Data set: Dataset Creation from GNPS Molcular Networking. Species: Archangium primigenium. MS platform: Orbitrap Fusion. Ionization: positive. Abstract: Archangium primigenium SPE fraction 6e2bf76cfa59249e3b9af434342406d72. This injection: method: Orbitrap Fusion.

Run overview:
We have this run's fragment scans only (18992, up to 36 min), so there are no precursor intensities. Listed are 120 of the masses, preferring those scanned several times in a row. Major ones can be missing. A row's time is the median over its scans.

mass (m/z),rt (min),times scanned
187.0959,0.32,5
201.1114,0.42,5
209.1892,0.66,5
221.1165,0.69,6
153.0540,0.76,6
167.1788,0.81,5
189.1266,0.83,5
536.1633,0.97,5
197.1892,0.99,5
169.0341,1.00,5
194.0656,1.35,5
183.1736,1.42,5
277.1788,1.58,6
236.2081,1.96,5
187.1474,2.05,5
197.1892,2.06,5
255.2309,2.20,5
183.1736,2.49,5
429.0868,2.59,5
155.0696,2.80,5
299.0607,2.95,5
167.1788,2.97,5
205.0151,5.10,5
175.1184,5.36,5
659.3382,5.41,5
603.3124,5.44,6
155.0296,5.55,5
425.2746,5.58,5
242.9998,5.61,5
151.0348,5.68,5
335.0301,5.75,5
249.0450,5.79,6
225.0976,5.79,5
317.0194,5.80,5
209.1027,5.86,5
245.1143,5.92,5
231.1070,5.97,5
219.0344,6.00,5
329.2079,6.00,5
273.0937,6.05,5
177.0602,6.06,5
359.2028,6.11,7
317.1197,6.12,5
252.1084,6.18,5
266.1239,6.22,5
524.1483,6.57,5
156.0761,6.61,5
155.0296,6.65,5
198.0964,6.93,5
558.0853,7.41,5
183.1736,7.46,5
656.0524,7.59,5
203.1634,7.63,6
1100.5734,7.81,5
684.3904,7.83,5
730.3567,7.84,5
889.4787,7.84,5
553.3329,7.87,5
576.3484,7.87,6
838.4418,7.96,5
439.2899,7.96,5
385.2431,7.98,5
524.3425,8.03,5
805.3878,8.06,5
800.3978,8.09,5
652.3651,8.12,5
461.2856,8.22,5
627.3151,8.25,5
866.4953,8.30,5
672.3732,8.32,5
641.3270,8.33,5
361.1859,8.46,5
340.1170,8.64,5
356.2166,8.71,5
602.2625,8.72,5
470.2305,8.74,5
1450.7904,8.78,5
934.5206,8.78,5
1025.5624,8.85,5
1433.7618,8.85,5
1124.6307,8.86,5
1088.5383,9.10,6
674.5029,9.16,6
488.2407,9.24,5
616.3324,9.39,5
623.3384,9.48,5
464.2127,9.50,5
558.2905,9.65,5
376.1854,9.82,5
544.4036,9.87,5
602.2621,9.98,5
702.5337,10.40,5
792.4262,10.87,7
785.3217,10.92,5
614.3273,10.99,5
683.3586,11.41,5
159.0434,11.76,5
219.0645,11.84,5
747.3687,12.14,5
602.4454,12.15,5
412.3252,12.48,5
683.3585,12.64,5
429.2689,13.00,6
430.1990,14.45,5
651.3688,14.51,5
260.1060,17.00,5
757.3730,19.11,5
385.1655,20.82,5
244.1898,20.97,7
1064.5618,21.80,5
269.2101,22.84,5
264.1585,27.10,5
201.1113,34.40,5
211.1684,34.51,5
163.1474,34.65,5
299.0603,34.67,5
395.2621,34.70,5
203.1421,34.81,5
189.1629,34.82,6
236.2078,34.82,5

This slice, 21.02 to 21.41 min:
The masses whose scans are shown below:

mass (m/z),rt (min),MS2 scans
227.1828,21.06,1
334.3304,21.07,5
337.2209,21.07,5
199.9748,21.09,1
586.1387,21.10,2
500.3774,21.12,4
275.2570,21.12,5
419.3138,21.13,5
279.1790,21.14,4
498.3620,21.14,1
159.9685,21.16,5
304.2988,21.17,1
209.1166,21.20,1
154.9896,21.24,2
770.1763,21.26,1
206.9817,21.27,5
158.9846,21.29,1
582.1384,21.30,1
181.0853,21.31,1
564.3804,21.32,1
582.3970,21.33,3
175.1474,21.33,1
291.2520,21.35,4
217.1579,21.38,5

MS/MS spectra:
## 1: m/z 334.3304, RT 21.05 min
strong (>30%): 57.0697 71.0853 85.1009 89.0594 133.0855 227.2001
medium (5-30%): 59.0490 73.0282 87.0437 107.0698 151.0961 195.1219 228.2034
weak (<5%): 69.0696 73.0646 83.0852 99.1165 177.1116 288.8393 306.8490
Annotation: Likely formula C19H40O3 ([M+NH4]+, ion C19H44NO3+).
Peak formulas, by exact mass: 57.0697: C4H9+; 59.0490: C3H7O+; 69.0696: C5H9+; 71.0853: C5H11+; 73.0282: C3H5O2+; 83.0852: C6H11+; 85.1009: C6H13+; 87.0437: C4H7O2+; 107.0698: C4H11O3+
Structure candidates for C19H40O3 [M+NH4]+, most likely first: 2-(2-pentadecoxyethoxy)ethanol, CCCCCCCCCCCCCCCOCCOCCO, p=46%; not listed, p=54%

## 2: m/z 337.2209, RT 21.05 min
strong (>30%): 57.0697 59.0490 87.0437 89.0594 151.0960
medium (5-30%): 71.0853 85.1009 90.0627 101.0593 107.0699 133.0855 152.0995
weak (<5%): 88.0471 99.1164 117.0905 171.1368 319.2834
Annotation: Likely formula C16H32O7 ([M+H]+, ion C16H33O7+).
Peak formulas, by exact mass: 57.0697: C4H9+; 59.0490: C3H7O+; 71.0853: C5H11+; 85.1009: C6H13+; 87.0437: C4H7O2+; 89.0594: C4H9O2+; 101.0593: C5H9O2+; 107.0699: C4H11O3+; 117.0905: C6H13O2+; 133.0855: C6H13O3+; 151.0960: C6H15O4+

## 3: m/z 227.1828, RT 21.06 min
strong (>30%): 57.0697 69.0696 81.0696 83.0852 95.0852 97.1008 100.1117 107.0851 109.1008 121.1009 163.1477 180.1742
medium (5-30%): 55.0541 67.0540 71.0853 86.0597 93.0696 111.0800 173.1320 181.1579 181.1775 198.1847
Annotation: The ion is C13H24NO2+. What was isolated is the M+1 isotope of that ion.

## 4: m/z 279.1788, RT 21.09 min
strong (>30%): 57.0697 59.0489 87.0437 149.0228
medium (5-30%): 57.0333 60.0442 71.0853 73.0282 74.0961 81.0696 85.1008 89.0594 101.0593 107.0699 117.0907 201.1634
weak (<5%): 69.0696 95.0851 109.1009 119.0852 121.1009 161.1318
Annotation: The ion is C13H27O6+.
Peak formulas, by exact mass: 57.0333: C3H5O+; 57.0697: C4H9+; 59.0489: C3H7O+; 69.0696: C5H9+; 71.0853: C5H11+; 73.0282: C3H5O2+; 81.0696: C6H9+; 85.1008: C6H13+; 87.0437: C4H7O2+; 89.0594: C4H9O2+; 95.0851: C7H11+; 101.0593: C5H9O2+; 107.0699: C4H11O3+; 109.1009: C8H13+; 117.0907: C6H13O2+; 119.0852: C9H11+; 121.1009: C9H13+

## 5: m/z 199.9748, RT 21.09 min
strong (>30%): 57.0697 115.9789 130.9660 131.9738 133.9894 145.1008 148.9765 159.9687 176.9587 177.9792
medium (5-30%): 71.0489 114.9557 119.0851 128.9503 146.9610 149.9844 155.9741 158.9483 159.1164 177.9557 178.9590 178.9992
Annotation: Likely inorganic or metal-containing ion.

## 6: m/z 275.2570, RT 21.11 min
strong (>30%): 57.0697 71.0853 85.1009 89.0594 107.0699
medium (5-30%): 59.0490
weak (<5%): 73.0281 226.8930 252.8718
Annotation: [M+H]+ of C16H34O3; probably 2-(2-dodecoxyethoxy)ethanol, CCCCCCCCCCCCOCCOCCO or a near isomer. Likely class: Organooxygen compounds.
Peak formulas, by exact mass: 57.0697: C4H9+; 59.0490: C3H7O+; 71.0853: C5H11+; 85.1009: C6H13+; 107.0699: C4H11O3+

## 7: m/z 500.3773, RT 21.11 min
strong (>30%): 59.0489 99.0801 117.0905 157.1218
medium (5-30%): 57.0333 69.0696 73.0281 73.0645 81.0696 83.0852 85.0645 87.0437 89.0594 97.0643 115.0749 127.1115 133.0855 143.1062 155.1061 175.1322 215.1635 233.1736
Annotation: [M+NH4]+ of C24H50O9; a weak lead is PPG (8), CC(O)COC(C)COC(C)COC(C)COC(C)COC(C)COC(C)COC(C)CO or something close to it. Likely class: Organooxygen compounds.
Peak formulas, by exact mass: 57.0333: C3H5O+; 59.0489: C3H7O+; 69.0696: C5H9+; 73.0281: C3H5O2+; 73.0645: C4H9O+; 81.0696: C6H9+; 83.0852: C6H11+; 85.0645: C5H9O+; 87.0437: C4H7O2+; 89.0594: C4H9O2+; 97.0643: C6H9O+; 99.0801: C6H11O+; 115.0749: C6H11O2+; 117.0905: C6H13O2+; 127.1115: C8H15O+; 133.0855: C6H13O3+; 143.1062: C8H15O2+; 155.1061: C9H15O2+; 157.1218: C9H17O2+; 175.1322: C9H19O3+; 215.1635: C12H23O3+; 233.1736: C12H25O4+

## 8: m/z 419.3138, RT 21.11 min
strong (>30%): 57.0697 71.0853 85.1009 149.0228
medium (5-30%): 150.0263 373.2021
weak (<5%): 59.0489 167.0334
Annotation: Ranked ion formulas (unconfirmed): C26H43O4+, score 0.67. Top candidate: [M+H]+ of C26H42O4. Under C26H43O4+: fragments: 149.0228 C8H5O3+, 85.1009 C6H13+, 71.0853 C5H11+, 59.0489 C3H7O+, 57.0697 C4H9+.

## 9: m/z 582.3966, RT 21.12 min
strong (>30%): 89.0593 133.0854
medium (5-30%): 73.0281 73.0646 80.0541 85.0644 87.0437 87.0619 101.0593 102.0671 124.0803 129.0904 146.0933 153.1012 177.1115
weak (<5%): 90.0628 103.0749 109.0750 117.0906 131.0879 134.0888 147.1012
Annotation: Ranked ion formulas (unconfirmed): C32H56NO8+, score 0.12. Low-mass fragments fit 153.1012 C8H13N2O+, 133.0854 C6H13O3+, 129.0904 C7H13O2+, 101.0593 C5H9O2+, 89.0593 C4H9O2+, 87.0437 C4H7O2+, 85.0644 C5H9O+, 73.0646 C4H9O+, 73.0281 C3H5O2+.

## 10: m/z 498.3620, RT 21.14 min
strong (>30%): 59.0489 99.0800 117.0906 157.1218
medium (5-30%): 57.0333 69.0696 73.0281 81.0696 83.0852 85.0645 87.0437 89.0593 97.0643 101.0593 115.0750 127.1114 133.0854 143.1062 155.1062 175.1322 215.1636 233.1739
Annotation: Ion formula probably C24H52NO9+. This spectrum alone may not be enough to confirm it.
Peak formulas, by exact mass: 57.0333: C3H5O+; 59.0489: C3H7O+; 69.0696: C5H9+; 73.0281: C3H5O2+; 81.0696: C6H9+; 83.0852: C6H11+; 85.0645: C5H9O+; 87.0437: C4H7O2+; 89.0593: C4H9O2+; 97.0643: C6H9O+; 99.0800: C6H11O+; 101.0593: C5H9O2+; 115.0750: C6H11O2+; 117.0906: C6H13O2+; 127.1114: C8H15O+; 133.0854: C6H13O3+; 143.1062: C8H15O2+; 155.1062: C9H15O2+; 157.1218: C9H17O2+; 175.1322: C9H19O3+; 215.1636: C12H23O3+; 233.1739: C12H25O4+

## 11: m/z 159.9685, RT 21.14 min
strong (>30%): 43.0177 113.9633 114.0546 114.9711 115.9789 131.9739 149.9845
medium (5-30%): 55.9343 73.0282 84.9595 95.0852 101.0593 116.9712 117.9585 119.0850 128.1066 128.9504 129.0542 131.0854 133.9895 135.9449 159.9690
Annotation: Probably not a sample metabolite as such: iron adduct ion, FeC3H6NO3+.

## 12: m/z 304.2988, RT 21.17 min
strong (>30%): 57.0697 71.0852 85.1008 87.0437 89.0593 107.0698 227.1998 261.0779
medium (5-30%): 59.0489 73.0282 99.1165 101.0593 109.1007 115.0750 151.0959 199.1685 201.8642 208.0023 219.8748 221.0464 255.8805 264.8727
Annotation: Low-mass fragments fit 109.1007 C8H13+, 101.0593 C5H9O2+, 99.1165 C7H15+, 89.0593 C4H9O2+, 87.0437 C4H7O2+, 85.1008 C6H13+, 73.0282 C3H5O2+, 71.0852 C5H11+, 59.0489 C3H7O+, 57.0697 C4H9+.

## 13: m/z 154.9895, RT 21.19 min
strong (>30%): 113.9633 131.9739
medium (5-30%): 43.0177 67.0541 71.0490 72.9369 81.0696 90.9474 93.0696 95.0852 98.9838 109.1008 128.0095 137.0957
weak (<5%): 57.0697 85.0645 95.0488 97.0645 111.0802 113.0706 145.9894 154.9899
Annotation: Probably not a sample metabolite as such: iron adduct ion, FeC4H7N2O+.

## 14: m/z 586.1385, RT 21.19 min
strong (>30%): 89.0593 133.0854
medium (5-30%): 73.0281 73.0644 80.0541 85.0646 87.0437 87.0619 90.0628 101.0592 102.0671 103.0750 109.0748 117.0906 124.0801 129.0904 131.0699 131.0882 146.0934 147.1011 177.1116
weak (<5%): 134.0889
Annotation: Ranked ion formulas (unconfirmed): C24H28NO16+, score 0.85. Top candidate: [M+NH4]+ of C24H24O16. Under C24H28NO16+: fragment formulas: 177.1116 C8H17O4+, 147.1011 C7H15O3+, 133.0854 C6H13O3+, 131.0699 C6H11O3+, 129.0904 C7H13O2+, 117.0906 C6H13O2+, 103.0750 C5H11O2+, 101.0592 C5H9O2+, 89.0593 C4H9O2+, 87.0437 C4H7O2+, 85.0646 C5H9O+, 73.0644 C4H9O+, 73.0281 C3H5O2+.

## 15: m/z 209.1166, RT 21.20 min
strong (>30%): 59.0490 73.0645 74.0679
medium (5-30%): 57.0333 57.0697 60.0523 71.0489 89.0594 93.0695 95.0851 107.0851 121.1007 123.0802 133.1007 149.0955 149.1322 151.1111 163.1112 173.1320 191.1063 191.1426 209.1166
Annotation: Likely formula C12H16O3 ([M+H]+, ion C12H17O3+).
Peak formulas, by exact mass: 57.0333: C3H5O+; 57.0697: C4H9+; 59.0490: C3H7O+; 71.0489: C4H7O+; 73.0645: C4H9O+; 93.0695: C7H9+; 95.0851: C7H11+; 107.0851: C8H11+; 121.1007: C9H13+ (C3H4O3 lost); 123.0802: C8H11O+ (C4H6O2 lost); 133.1007: C10H13+ (C2H4O3 lost); 149.0955: C10H13O+ (C2H4O2 lost); 151.1111: C10H15O+ (C2H2O2 lost); 163.1112: C11H15O+ (CH2O2 lost); 191.1063: C12H15O2+ (H2O lost); 209.1166: precursor

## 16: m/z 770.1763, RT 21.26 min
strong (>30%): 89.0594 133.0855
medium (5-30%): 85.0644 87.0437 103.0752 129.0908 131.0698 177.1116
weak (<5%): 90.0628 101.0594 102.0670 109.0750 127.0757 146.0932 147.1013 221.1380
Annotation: Low-mass fragments fit 133.0855 C6H13O3+, 131.0698 C6H11O3+, 129.0908 C7H13O2+, 103.0752 C5H11O2+, 89.0594 C4H9O2+, 87.0437 C4H7O2+, 85.0644 C5H9O+.

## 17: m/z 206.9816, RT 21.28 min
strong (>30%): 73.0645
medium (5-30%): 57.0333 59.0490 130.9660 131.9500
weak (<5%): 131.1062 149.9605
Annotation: Not annotated.

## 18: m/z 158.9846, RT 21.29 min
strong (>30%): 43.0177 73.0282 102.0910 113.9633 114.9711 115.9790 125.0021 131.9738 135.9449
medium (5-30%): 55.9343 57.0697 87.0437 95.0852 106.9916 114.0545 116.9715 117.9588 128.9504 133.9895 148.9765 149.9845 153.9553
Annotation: Probably not a sample metabolite as such: iron adduct ion, FeC3H7N2O2+.

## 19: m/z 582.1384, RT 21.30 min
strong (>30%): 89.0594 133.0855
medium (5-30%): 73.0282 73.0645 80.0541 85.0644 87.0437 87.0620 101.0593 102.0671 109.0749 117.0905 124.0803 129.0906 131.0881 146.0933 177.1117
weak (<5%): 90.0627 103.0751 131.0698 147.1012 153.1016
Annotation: Ranked ion formulas (unconfirmed): C32H24NO10+, score 0.12. Low-mass fragments fit 133.0855 C6H13O3+, 129.0906 C7H13O2+, 117.0905 C6H13O2+, 101.0593 C5H9O2+, 89.0594 C4H9O2+, 87.0437 C4H7O2+, 85.0644 C5H9O+, 73.0645 C4H9O+, 73.0282 C3H5O2+.

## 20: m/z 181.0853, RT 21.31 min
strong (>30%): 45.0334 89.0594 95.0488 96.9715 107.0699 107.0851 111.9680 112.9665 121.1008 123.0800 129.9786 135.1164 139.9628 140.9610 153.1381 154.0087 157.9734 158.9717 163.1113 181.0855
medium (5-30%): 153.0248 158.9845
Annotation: Likely formula C10H12O3 ([M+H]+, ion C10H13O3+).

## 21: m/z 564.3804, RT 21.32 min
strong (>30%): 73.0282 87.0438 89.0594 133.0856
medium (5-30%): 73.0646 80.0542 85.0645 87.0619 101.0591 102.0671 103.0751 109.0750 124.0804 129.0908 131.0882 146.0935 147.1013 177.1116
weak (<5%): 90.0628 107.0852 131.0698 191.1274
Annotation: Low-mass fragments fit 147.1013 C7H15O3+, 133.0856 C6H13O3+, 129.0908 C7H13O2+, 103.0751 C5H11O2+, 101.0591 C5H9O2+, 89.0594 C4H9O2+, 87.0438 C4H7O2+, 85.0645 C5H9O+, 73.0646 C4H9O+, 73.0282 C3H5O2+.

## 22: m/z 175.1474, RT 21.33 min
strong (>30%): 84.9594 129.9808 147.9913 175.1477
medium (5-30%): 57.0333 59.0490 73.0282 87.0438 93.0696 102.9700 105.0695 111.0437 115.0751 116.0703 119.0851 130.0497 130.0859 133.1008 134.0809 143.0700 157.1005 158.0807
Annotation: Ion formula probably C13H19+. May be an in-source fragment. Much of the strong signal is not assigned to this ion.

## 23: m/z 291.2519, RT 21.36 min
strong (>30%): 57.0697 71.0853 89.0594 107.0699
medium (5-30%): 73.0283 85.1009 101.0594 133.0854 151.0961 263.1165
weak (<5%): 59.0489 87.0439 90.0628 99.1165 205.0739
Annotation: [M+H]+ of C16H34O4; a weak lead is 2-[2-(2-decoxyethoxy)ethoxy]ethanol, CCCCCCCCCCOCCOCCOCCO or something close to it. Likely class: Organooxygen compounds.
Peak formulas, by exact mass: 57.0697: C4H9+; 59.0489: C3H7O+; 71.0853: C5H11+; 73.0283: C3H5O2+; 85.1009: C6H13+; 87.0439: C4H7O2+; 101.0594: C5H9O2+; 107.0699: C4H11O3+; 151.0961: C6H15O4+

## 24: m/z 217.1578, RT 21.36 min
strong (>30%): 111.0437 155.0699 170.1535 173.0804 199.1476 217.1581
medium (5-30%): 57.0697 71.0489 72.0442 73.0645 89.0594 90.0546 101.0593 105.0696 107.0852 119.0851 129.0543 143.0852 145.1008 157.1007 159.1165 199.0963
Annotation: Ion formula probably C15H21O+.

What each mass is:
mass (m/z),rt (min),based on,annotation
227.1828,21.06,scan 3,perhaps an isotope peak of C13H24NO2+
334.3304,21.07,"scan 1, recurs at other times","probably C19H40O3 [M+NH4]+ (perhaps background, or a peak's tail)"
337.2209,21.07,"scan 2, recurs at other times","probably C16H32O7 [M+H]+ (perhaps background, or a peak's tail)"
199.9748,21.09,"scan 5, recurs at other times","probably an inorganic or metal-containing ion (perhaps background, or a peak's tail)"
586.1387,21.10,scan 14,unknown
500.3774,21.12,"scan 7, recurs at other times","tentatively PPG (8) or an isomer, C24H50O9 [M+NH4]+, usually a lab contaminant (perhaps background, or a peak's tail)"
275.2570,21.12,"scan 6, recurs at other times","likely 2-(2-dodecoxyethoxy)ethanol or an isomer, C16H34O3 [M+H]+, usually a lab contaminant (perhaps background, or a peak's tail)"
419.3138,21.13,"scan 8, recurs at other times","unknown (perhaps background, or a peak's tail)"
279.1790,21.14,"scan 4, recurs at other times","C13H27O6+ (perhaps background, or a peak's tail)"
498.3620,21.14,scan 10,tentatively C24H52NO9+
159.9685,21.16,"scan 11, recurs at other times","probably an iron adduct ion (perhaps background, or a peak's tail)"
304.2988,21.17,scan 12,unknown
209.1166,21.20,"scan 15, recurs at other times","probably C12H16O3 [M+H]+ (perhaps background, or a peak's tail)"
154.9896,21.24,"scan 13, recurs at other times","probably an iron adduct ion (perhaps background, or a peak's tail)"
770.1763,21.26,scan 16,unknown
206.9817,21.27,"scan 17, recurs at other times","unknown (perhaps background, or a peak's tail)"
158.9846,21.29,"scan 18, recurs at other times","probably an iron adduct ion (perhaps background, or a peak's tail)"
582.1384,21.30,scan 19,unknown
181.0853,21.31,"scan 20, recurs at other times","probably C10H12O3 [M+H]+ (perhaps background, or a peak's tail)"
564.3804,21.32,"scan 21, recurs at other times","unknown (perhaps background, or a peak's tail)"
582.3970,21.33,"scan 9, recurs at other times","unknown (perhaps background, or a peak's tail)"
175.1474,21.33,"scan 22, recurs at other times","tentatively C13H19+ (the spectrum may be mixed) (perhaps background, or a peak's tail)"
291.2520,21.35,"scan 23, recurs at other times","tentatively 2-[2-(2-decoxyethoxy)ethoxy]ethanol or an isomer, C16H34O4 [M+H]+, usually a lab contaminant (perhaps background, or a peak's tail)"
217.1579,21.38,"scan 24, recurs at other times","tentatively C15H21O+ (perhaps background, or a peak's tail)"